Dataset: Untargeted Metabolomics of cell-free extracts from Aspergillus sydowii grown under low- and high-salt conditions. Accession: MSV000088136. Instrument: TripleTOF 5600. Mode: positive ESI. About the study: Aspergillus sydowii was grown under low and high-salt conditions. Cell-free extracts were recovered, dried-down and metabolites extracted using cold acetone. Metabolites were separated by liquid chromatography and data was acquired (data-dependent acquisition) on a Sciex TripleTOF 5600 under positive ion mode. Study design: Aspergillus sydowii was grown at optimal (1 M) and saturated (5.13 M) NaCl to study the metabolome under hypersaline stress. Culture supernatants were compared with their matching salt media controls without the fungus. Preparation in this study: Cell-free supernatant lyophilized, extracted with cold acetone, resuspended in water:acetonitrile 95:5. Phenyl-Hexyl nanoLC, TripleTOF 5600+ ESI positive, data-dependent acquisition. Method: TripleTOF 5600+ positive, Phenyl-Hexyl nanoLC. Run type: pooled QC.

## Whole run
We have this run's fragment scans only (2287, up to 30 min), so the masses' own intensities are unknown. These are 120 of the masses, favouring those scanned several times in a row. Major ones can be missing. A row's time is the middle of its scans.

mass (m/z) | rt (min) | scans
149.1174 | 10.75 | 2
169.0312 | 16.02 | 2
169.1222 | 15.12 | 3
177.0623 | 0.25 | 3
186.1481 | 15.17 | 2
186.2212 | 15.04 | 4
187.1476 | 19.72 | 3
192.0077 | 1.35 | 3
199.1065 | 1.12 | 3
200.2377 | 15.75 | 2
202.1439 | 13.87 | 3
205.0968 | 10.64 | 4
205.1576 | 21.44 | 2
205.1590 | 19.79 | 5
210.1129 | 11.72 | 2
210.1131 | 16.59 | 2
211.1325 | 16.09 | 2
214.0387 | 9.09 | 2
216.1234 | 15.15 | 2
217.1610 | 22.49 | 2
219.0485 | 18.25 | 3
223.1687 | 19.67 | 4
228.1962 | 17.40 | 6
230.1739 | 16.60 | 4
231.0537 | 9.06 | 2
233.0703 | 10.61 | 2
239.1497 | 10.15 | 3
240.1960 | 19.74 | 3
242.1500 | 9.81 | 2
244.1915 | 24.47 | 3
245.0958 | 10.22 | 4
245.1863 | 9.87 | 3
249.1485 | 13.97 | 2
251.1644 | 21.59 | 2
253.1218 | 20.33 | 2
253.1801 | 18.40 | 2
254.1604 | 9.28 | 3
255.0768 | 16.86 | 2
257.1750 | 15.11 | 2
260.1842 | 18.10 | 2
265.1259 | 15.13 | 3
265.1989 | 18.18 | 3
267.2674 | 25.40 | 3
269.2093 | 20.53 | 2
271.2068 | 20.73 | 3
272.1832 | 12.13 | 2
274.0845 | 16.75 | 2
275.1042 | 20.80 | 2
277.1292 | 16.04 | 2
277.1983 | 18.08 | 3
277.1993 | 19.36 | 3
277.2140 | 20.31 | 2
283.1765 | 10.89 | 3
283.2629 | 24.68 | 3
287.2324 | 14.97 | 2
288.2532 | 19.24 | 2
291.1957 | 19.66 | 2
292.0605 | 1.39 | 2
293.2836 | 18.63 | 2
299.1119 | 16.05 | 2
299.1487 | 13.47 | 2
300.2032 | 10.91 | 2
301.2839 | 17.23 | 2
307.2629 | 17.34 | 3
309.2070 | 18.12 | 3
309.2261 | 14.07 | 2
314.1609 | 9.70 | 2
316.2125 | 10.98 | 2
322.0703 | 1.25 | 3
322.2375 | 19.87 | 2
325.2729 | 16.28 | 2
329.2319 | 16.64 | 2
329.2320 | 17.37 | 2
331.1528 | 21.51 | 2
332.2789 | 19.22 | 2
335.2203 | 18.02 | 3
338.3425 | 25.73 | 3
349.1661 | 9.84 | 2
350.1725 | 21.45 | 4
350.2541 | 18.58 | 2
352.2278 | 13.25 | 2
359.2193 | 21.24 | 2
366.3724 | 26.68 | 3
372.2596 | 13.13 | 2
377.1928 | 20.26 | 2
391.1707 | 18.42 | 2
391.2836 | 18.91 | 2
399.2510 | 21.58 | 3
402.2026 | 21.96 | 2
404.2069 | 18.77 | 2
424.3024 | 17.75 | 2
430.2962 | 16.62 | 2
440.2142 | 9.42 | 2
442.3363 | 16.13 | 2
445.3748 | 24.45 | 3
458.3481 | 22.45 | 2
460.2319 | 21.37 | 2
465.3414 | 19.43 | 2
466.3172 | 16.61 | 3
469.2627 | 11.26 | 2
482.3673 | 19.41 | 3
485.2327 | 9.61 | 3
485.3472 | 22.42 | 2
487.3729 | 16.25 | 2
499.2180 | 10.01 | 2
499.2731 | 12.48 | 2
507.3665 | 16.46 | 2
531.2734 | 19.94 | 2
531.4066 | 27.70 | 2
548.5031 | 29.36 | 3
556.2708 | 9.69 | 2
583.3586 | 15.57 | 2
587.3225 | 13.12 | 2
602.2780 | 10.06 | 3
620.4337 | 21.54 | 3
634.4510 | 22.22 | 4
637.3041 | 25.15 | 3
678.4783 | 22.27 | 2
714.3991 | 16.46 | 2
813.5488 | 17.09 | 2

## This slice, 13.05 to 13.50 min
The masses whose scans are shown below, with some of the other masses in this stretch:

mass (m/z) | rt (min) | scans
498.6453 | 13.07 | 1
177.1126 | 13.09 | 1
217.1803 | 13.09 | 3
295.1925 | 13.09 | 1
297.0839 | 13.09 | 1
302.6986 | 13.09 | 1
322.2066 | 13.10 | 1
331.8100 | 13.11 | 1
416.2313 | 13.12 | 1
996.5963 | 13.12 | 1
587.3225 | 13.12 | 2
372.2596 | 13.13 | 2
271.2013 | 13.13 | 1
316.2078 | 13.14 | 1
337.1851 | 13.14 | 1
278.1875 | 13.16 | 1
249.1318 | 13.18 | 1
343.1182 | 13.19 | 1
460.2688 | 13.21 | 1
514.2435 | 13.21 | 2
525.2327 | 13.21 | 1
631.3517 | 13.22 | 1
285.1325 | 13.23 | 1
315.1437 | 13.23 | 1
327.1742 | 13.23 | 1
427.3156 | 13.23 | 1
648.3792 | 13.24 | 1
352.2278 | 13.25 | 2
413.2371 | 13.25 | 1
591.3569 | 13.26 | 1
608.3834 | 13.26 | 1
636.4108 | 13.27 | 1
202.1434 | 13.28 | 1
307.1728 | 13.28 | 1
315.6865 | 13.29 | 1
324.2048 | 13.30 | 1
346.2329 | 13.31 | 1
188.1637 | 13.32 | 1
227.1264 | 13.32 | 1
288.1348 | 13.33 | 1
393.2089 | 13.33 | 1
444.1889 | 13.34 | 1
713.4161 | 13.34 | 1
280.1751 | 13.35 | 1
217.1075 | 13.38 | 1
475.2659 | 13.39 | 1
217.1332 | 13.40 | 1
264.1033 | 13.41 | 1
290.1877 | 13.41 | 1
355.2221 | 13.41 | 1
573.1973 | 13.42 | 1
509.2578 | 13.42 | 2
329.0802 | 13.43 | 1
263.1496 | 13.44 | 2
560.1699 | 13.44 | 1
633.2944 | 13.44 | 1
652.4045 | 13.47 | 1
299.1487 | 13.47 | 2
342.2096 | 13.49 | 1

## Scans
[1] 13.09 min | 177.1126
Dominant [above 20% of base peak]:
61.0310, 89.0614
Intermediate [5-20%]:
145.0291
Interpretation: Composition C8H17O4+; not identified further. May be an in-source fragment. (p = 1.00).
Annotated peaks: m/z 89.0614 C4H9O2+ (C4H8O2 lost)

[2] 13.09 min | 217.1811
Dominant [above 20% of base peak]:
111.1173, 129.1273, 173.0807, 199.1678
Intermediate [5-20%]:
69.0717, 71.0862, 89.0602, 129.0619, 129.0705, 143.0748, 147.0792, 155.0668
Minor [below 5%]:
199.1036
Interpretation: Ion C12H25O3+, likely [M+H]+ of C12H24O3; structure open. (p = 0.94).
Annotated peaks: m/z 129.1273 C8H17O+ (C4H8O2 lost); m/z 111.1173 C8H15+; m/z 71.0862 C5H11+; m/z 69.0717 C5H9+
Chance of each structure for C12H24O3 [M+H]+: 0.20 CC(C)C(=O)OCC(C)(C)C(O)C(C)C; 0.03 3-hydroxy-2,4,4-trimethylpentyl 2-methylpropanoate, CC(C)C(=O)OCC(C)C(O)C(C)(C)C; 0.03 Propanoic acid, 2-methyl-, 2-ethyl-3-hydroxyhexyl ester, CCCC(O)C(CC)COC(=O)C(C)C; 0.74 none of these

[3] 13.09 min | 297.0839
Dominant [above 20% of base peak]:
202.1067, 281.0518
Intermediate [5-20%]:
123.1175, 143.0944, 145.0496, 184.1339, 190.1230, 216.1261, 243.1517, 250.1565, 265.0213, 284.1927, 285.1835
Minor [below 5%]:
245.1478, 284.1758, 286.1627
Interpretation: Likely magnesium adduct ion: MgC12H17O7+. (p = 0.52)

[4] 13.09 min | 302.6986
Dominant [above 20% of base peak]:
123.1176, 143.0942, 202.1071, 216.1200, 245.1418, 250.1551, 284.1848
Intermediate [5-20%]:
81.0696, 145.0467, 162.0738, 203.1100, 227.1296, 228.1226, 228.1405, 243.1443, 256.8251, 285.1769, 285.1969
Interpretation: Not annotated.

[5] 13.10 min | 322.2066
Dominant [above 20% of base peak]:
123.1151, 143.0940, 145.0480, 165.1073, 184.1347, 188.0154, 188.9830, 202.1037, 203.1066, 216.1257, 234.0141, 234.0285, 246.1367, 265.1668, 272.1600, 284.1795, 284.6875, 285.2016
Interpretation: No annotation.

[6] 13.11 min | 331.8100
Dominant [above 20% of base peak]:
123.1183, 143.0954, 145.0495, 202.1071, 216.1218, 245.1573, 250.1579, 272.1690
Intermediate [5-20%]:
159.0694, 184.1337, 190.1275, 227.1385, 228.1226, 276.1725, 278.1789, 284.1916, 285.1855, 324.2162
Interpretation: Low-mass fragments fit 123.1183 C9H15+.

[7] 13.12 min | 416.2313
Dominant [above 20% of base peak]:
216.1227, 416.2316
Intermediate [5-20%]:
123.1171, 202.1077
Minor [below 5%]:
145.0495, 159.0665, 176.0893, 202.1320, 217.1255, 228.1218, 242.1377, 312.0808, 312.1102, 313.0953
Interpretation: Ion C20H34NO8+, likely [M+H]+ of C20H33NO8; structure open. (p = 0.92).
Annotated peaks: m/z 416.2316 precursor; m/z 242.1377 C12H20NO4+; m/z 228.1218 C11H18NO4+; m/z 216.1227 C10H18NO4+; m/z 202.1077 C9H16NO4+; m/z 159.0665 C7H11O4+; m/z 145.0495 C6H9O4+; m/z 123.1171 C9H15+
Chance of each structure for C20H33NO8 [M+H]+: 0.17 COC(=O)CCC(=O)OCCN1C(C)(C)CC(OC(=O)CCC(=O)O)CC1(C)C (in silico); 0.83 none of these

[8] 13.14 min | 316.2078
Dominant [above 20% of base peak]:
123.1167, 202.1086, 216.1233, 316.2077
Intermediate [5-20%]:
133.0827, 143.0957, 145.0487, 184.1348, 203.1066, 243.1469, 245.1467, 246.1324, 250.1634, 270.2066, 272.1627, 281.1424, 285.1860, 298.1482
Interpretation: No annotation.

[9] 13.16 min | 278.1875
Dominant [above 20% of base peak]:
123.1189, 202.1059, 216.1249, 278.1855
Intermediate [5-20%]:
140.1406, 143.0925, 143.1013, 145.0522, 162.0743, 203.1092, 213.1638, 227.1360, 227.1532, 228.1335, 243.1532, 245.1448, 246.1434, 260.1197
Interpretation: Neutral losses: H2O + NH3 to 243.1532.

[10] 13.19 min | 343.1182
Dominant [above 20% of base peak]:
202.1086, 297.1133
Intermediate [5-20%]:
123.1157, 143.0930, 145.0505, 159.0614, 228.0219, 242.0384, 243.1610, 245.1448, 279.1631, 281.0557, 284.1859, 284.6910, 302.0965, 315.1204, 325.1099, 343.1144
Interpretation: Ion C19H19O6+, likely [M+H]+ of C19H18O6; structure open. (p = 0.71).
Annotated peaks: m/z 325.1099 C19H17O5+ (H2O lost); m/z 297.1133 C18H17O4+ (CH2O2 lost); m/z 145.0505 C6H9O4+

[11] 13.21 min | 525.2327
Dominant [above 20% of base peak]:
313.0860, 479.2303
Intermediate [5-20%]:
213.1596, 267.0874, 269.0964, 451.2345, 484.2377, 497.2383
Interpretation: Neutral losses: CO to 497.2383, CH2O2 to 479.2303.

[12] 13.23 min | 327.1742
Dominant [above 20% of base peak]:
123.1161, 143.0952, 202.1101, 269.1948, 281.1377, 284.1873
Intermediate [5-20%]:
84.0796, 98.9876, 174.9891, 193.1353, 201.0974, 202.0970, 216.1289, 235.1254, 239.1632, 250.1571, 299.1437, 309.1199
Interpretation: Neutral losses: C2H4 to 299.1437. Low-mass fragments fit 84.0796 C5H10N+.

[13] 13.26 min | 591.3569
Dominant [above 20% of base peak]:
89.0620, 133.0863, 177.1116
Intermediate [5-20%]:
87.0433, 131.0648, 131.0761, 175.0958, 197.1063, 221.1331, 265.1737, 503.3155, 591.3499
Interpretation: Best structure, with high confidence: HO-PEG13-OH, OCCOCCOCCOCCOCCOCCOCCOCCOCCOCCOCCOCCOCCO (C26H54O14, [M+H]+). (p = 0.94). Likely class: Organooxygen compounds.
Annotated peaks: m/z 221.1331 C17H17+; m/z 177.1116 C8H17O4+ (*CCOCCOCCOCCO); m/z 175.0958 C8H15O4+; m/z 133.0863 C6H13O3+ (*CCOCCOCCO); m/z 87.0433 C4H7O2+
Chance of each structure for C26H54O14 [M+H]+: 0.94 HO-PEG13-OH, OCCOCCOCCOCCOCCOCCOCCOCCOCCOCCOCCOCCOCCO; 0.06 none of these

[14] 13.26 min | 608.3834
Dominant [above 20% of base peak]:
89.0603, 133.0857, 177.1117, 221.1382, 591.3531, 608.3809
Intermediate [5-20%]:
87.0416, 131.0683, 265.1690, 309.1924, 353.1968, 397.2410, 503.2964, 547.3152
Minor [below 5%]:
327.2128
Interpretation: Comes out with scan 13, and the two masses fit one molecule, C26H54O14, as [M+H]+ there and [M+NH4]+ here. That would make the ion C26H58NO14+.
Annotated peaks: m/z 608.3809 precursor; m/z 327.2128 C25H27+; m/z 309.1924 C14H29O7+; m/z 221.1382 C10H21O5+; m/z 177.1117 C8H17O4+; m/z 133.0857 C6H13O3+; m/z 89.0603 C4H9O2+

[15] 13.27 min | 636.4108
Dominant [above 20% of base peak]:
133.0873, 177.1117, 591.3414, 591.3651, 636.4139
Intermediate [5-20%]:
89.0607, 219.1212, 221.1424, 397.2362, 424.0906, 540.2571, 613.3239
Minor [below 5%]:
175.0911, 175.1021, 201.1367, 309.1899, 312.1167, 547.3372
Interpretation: Ion formula probably C28H62NO14+. A better scan would help confirm this. (p = 0.67).
Annotated peaks: m/z 636.4139 precursor; m/z 591.3651 C26H55O14+ (C2H7N lost); m/z 547.3372 C24H51O13+ (C4H11NO lost); m/z 309.1899 C14H29O7+; m/z 177.1117 C8H17O4+; m/z 133.0873 C6H13O3+; m/z 89.0607 C4H9O2+

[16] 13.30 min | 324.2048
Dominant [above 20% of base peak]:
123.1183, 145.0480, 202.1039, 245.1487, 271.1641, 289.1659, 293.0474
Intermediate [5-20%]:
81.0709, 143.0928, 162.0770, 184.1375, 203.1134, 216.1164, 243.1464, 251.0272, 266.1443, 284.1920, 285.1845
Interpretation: Low-mass fragments fit 123.1183 C9H15+, 81.0709 C6H9+.

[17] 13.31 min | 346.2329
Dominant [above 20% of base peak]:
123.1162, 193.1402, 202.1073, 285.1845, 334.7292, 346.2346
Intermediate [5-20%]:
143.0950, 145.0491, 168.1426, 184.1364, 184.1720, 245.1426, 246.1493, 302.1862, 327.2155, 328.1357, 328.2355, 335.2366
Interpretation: Formula candidates: C16H32N3O5+, score 0.10.

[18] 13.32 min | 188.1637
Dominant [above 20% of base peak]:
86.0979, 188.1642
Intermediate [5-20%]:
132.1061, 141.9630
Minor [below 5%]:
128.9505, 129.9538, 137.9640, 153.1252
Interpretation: Formula candidates: C10H22NO2+, score 0.13.

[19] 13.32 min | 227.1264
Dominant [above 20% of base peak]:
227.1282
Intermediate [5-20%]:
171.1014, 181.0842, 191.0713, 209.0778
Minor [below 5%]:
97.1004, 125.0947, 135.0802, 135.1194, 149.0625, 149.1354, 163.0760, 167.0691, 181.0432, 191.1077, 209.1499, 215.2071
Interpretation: Neutral losses: C2H6O to 181.0842. Low-mass fragments fit 97.1004 C7H13+.

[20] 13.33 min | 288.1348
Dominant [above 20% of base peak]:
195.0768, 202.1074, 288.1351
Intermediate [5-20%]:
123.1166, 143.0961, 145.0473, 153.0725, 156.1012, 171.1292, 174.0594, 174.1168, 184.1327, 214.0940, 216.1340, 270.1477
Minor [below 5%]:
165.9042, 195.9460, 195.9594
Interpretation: Ion formula probably C15H18N3O3+. (p = 0.68).
Annotated peaks: m/z 288.1351 precursor; m/z 195.0768 C9H11N2O3+ (C6H7N lost); m/z 156.1012 C8H14NO2+; m/z 123.1166 C9H15+

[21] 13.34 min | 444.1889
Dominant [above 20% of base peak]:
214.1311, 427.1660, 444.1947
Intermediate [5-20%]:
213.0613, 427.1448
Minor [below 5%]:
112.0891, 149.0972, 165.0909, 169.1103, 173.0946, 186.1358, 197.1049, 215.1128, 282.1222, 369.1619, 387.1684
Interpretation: Ion C18H30N5O6S+, likely [M+H]+ of C18H29N5O6S; structure open. (p = 0.97). Likely class: Carboxylic acids and derivatives.
Annotated peaks: m/z 444.1947 precursor; m/z 427.1660 C18H27N4O6S+ (NH3 lost); m/z 387.1684 C16H27N4O5S+ (C2H3NO lost); m/z 369.1619 C16H25N4O4S+ (C2H5NO2 lost); m/z 214.1311 C8H16N5O2+; m/z 197.1049 C8H13N4O2+; m/z 186.1358 C7H16N5O+; m/z 165.0909 C10H13O2+; m/z 149.0972 C10H13O+

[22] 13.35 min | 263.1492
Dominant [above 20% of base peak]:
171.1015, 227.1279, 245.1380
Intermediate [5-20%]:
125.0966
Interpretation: Ion C12H23O6+, likely [M+H]+ of C12H22O6; structure open. (p = 0.95). Likely class: Hydroxy acids and derivatives.
Annotated peaks: m/z 245.1380 C12H21O5+ (H2O lost); m/z 227.1279 C12H19O4+ (2 H2O lost); m/z 171.1015 C9H15O3+ (C3H8O3 lost); m/z 125.0966 C8H13O+

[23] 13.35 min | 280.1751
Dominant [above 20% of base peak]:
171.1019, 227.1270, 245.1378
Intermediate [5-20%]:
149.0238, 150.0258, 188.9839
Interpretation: A weak lead: MG 9:1;O2, C12H22O6, [M+NH4]+. (p = 0.57).
Annotated peaks: m/z 245.1378 C12H21O5+ (H2O + NH3 lost); m/z 227.1270 C12H19O4+ (2 H2O + NH3 lost); m/z 171.1019 C9H15O3+

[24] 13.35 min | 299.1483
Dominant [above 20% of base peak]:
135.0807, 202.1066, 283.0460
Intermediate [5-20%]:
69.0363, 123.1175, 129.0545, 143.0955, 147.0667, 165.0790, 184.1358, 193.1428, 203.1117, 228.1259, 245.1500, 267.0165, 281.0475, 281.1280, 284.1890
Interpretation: Composition C15H23O6+; not identified further. A better scan would help confirm this. Much of the strong signal is not assigned to this ion.

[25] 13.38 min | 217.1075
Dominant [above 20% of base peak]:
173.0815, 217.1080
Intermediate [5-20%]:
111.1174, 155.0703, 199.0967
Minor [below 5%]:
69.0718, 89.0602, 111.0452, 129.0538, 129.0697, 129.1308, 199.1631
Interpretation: Tentatively Lactone G (AA-DEG), O=C1CCCCC(=O)OCCOCCO1 (C10H16O5, [M+H]+). This ion alone may not settle the call. (p = 0.51).
Annotated peaks: m/z 217.1080 precursor; m/z 199.0967 C10H15O4+ (H2O lost); m/z 173.0815 C8H13O4+ (C2H4O lost); m/z 155.0703 C8H11O3+ (C2H6O2 lost); m/z 129.0538 C6H9O3+ (C4H8O2 lost); m/z 111.1174 C8H15+; m/z 111.0452 C6H7O2+; m/z 89.0602 C4H9O2+

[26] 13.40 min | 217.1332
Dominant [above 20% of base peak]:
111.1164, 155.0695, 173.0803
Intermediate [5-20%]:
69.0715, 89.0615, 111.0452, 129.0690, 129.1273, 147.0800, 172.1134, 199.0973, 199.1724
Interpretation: Neutral losses: CH3NO to 172.1134. Low-mass fragments fit 172.1134 C12H14N+, 111.1164 C8H15+, 69.0715 C5H9+.

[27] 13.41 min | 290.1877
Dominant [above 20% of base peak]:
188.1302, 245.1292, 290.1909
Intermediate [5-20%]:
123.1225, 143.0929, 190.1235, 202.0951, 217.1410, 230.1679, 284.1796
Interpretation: Neutral losses: C2H7N to 245.1292, C2H4O2 to 230.1679. Formula candidates: C14H29NO3P+, score 0.43.

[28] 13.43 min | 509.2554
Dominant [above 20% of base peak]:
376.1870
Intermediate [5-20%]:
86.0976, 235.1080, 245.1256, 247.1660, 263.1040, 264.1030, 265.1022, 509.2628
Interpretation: Ion C24H37N4O8+, likely [M+H]+ of C24H36N4O8; structure open. (p = 0.92).
Annotated peaks: m/z 509.2628 precursor; m/z 376.1870 C19H26N3O5+; m/z 264.1030 C17H14NO2+; m/z 263.1040 C13H15N2O4+; m/z 247.1660 C11H23N2O4+; m/z 245.1256 C9H17N4O4+; m/z 235.1080 C12H15N2O3+; m/z 86.0976 C5H12N+

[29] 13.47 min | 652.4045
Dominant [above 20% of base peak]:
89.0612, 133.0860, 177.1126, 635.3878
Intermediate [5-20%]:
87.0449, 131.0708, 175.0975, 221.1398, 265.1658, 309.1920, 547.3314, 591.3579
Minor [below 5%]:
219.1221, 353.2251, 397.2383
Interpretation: Likely HO-PEG14-OH, OCCOCCOCCOCCOCCOCCOCCOCCOCCOCCOCCOCCOCCOCCO (C28H58O15, [M+NH4]+). (p = 0.85). Likely class: Organooxygen compounds.
Annotated peaks: m/z 635.3878 C28H59O15+ (NH3 lost); m/z 591.3579 C26H55O14+ (*OCCOCCOCCOCCOCCOCCOCCOCCOCCOCCOCCOCCOCCO); m/z 547.3314 C24H51O13+ (*OCCOCCOCCOCCOCCOCCOCCOCCOCCOCCOCCOCCO); m/z 353.2251 C27H29+; m/z 309.1920 C14H29O7+ (*CCOCCOCCOCCOCCOCCOCCO); m/z 265.1658 C12H25O6+ (*CCOCCOCCOCCOCCOCCO); m/z 221.1398 C10H21O5+ (*CCOCCOCCOCCOCCO); m/z 219.1221 C10H19O5+; m/z 177.1126 C8H17O4+ (*CCOCCOCCOCCO); m/z 175.0975 C8H15O4+; m/z 133.0860 C6H13O3+ (*CCOCCOCCO); m/z 131.0708 C6H11O3+; m/z 89.0612 C4H9O2+ (*CCOCCO); m/z 87.0449 C4H7O2+
Chance of each structure for C28H58O15 [M+NH4]+: 0.85 HO-PEG14-OH, OCCOCCOCCOCCOCCOCCOCCOCCOCCOCCOCCOCCOCCOCCO; 0.15 none of these

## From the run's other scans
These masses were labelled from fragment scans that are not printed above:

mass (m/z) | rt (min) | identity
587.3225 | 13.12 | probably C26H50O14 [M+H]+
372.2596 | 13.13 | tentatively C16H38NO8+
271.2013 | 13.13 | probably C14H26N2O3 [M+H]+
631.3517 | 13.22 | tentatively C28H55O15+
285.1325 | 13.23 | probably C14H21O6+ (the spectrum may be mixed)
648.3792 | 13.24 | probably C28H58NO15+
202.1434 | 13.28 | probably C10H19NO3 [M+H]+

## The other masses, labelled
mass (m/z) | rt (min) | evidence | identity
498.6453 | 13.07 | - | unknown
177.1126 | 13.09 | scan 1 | C8H17O4+
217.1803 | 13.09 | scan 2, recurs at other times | probably C12H24O3 [M+H]+ (perhaps background, or a peak's tail)
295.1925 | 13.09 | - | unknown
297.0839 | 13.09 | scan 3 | probably a magnesium adduct ion
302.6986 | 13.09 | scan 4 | unknown
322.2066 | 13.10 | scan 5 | unknown
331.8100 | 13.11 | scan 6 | unknown
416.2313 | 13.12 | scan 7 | probably C20H33NO8 [M+H]+
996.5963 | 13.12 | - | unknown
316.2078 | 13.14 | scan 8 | unknown
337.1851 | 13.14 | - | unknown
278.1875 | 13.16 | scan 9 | unknown
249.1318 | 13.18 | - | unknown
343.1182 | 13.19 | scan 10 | probably C19H18O6 [M+H]+
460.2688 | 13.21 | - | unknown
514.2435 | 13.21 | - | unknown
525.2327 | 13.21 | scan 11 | unknown
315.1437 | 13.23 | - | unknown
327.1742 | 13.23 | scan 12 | unknown
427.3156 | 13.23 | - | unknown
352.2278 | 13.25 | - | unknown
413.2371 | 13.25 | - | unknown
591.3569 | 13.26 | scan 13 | HO-PEG13-OH, C26H54O14 [M+H]+, usually a lab contaminant
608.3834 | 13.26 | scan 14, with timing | probably [M+NH4]+ of the molecule that gives 591.3569 (HO-PEG13-OH), usually a lab contaminant
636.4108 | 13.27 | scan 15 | tentatively C28H62NO14+
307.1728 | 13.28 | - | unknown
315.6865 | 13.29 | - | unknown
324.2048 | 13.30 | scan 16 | unknown
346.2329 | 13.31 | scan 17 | unknown
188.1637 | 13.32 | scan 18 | unknown
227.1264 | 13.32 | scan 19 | unknown
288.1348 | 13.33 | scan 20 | tentatively C15H18N3O3+
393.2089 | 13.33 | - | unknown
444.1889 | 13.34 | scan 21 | probably C18H29N5O6S [M+H]+
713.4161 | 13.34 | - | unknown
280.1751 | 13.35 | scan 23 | tentatively MG 9:1;O2, C12H22O6 [M+NH4]+
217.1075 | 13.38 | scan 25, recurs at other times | tentatively Lactone G (AA-DEG), C10H16O5 [M+H]+, usually a lab contaminant (perhaps background, or a peak's tail)
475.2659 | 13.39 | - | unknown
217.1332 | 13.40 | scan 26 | unknown
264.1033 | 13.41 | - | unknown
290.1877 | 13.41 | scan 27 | unknown
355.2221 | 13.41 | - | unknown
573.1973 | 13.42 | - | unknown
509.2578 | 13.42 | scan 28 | probably C24H36N4O8 [M+H]+
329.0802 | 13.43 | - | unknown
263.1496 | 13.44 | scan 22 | probably C12H22O6 [M+H]+
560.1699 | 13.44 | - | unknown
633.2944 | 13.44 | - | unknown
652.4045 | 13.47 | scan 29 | likely HO-PEG14-OH, C28H58O15 [M+NH4]+, usually a lab contaminant
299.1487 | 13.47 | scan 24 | probably C15H23O6+ (the spectrum may be mixed)
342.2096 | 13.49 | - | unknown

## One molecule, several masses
- At 13.26 min, 2 masses probably come from one molecule, HO-PEG13-OH (C26H54O14), usually a lab contaminant: 591.3569 [M+H]+ and 608.3834 [M+NH4]+.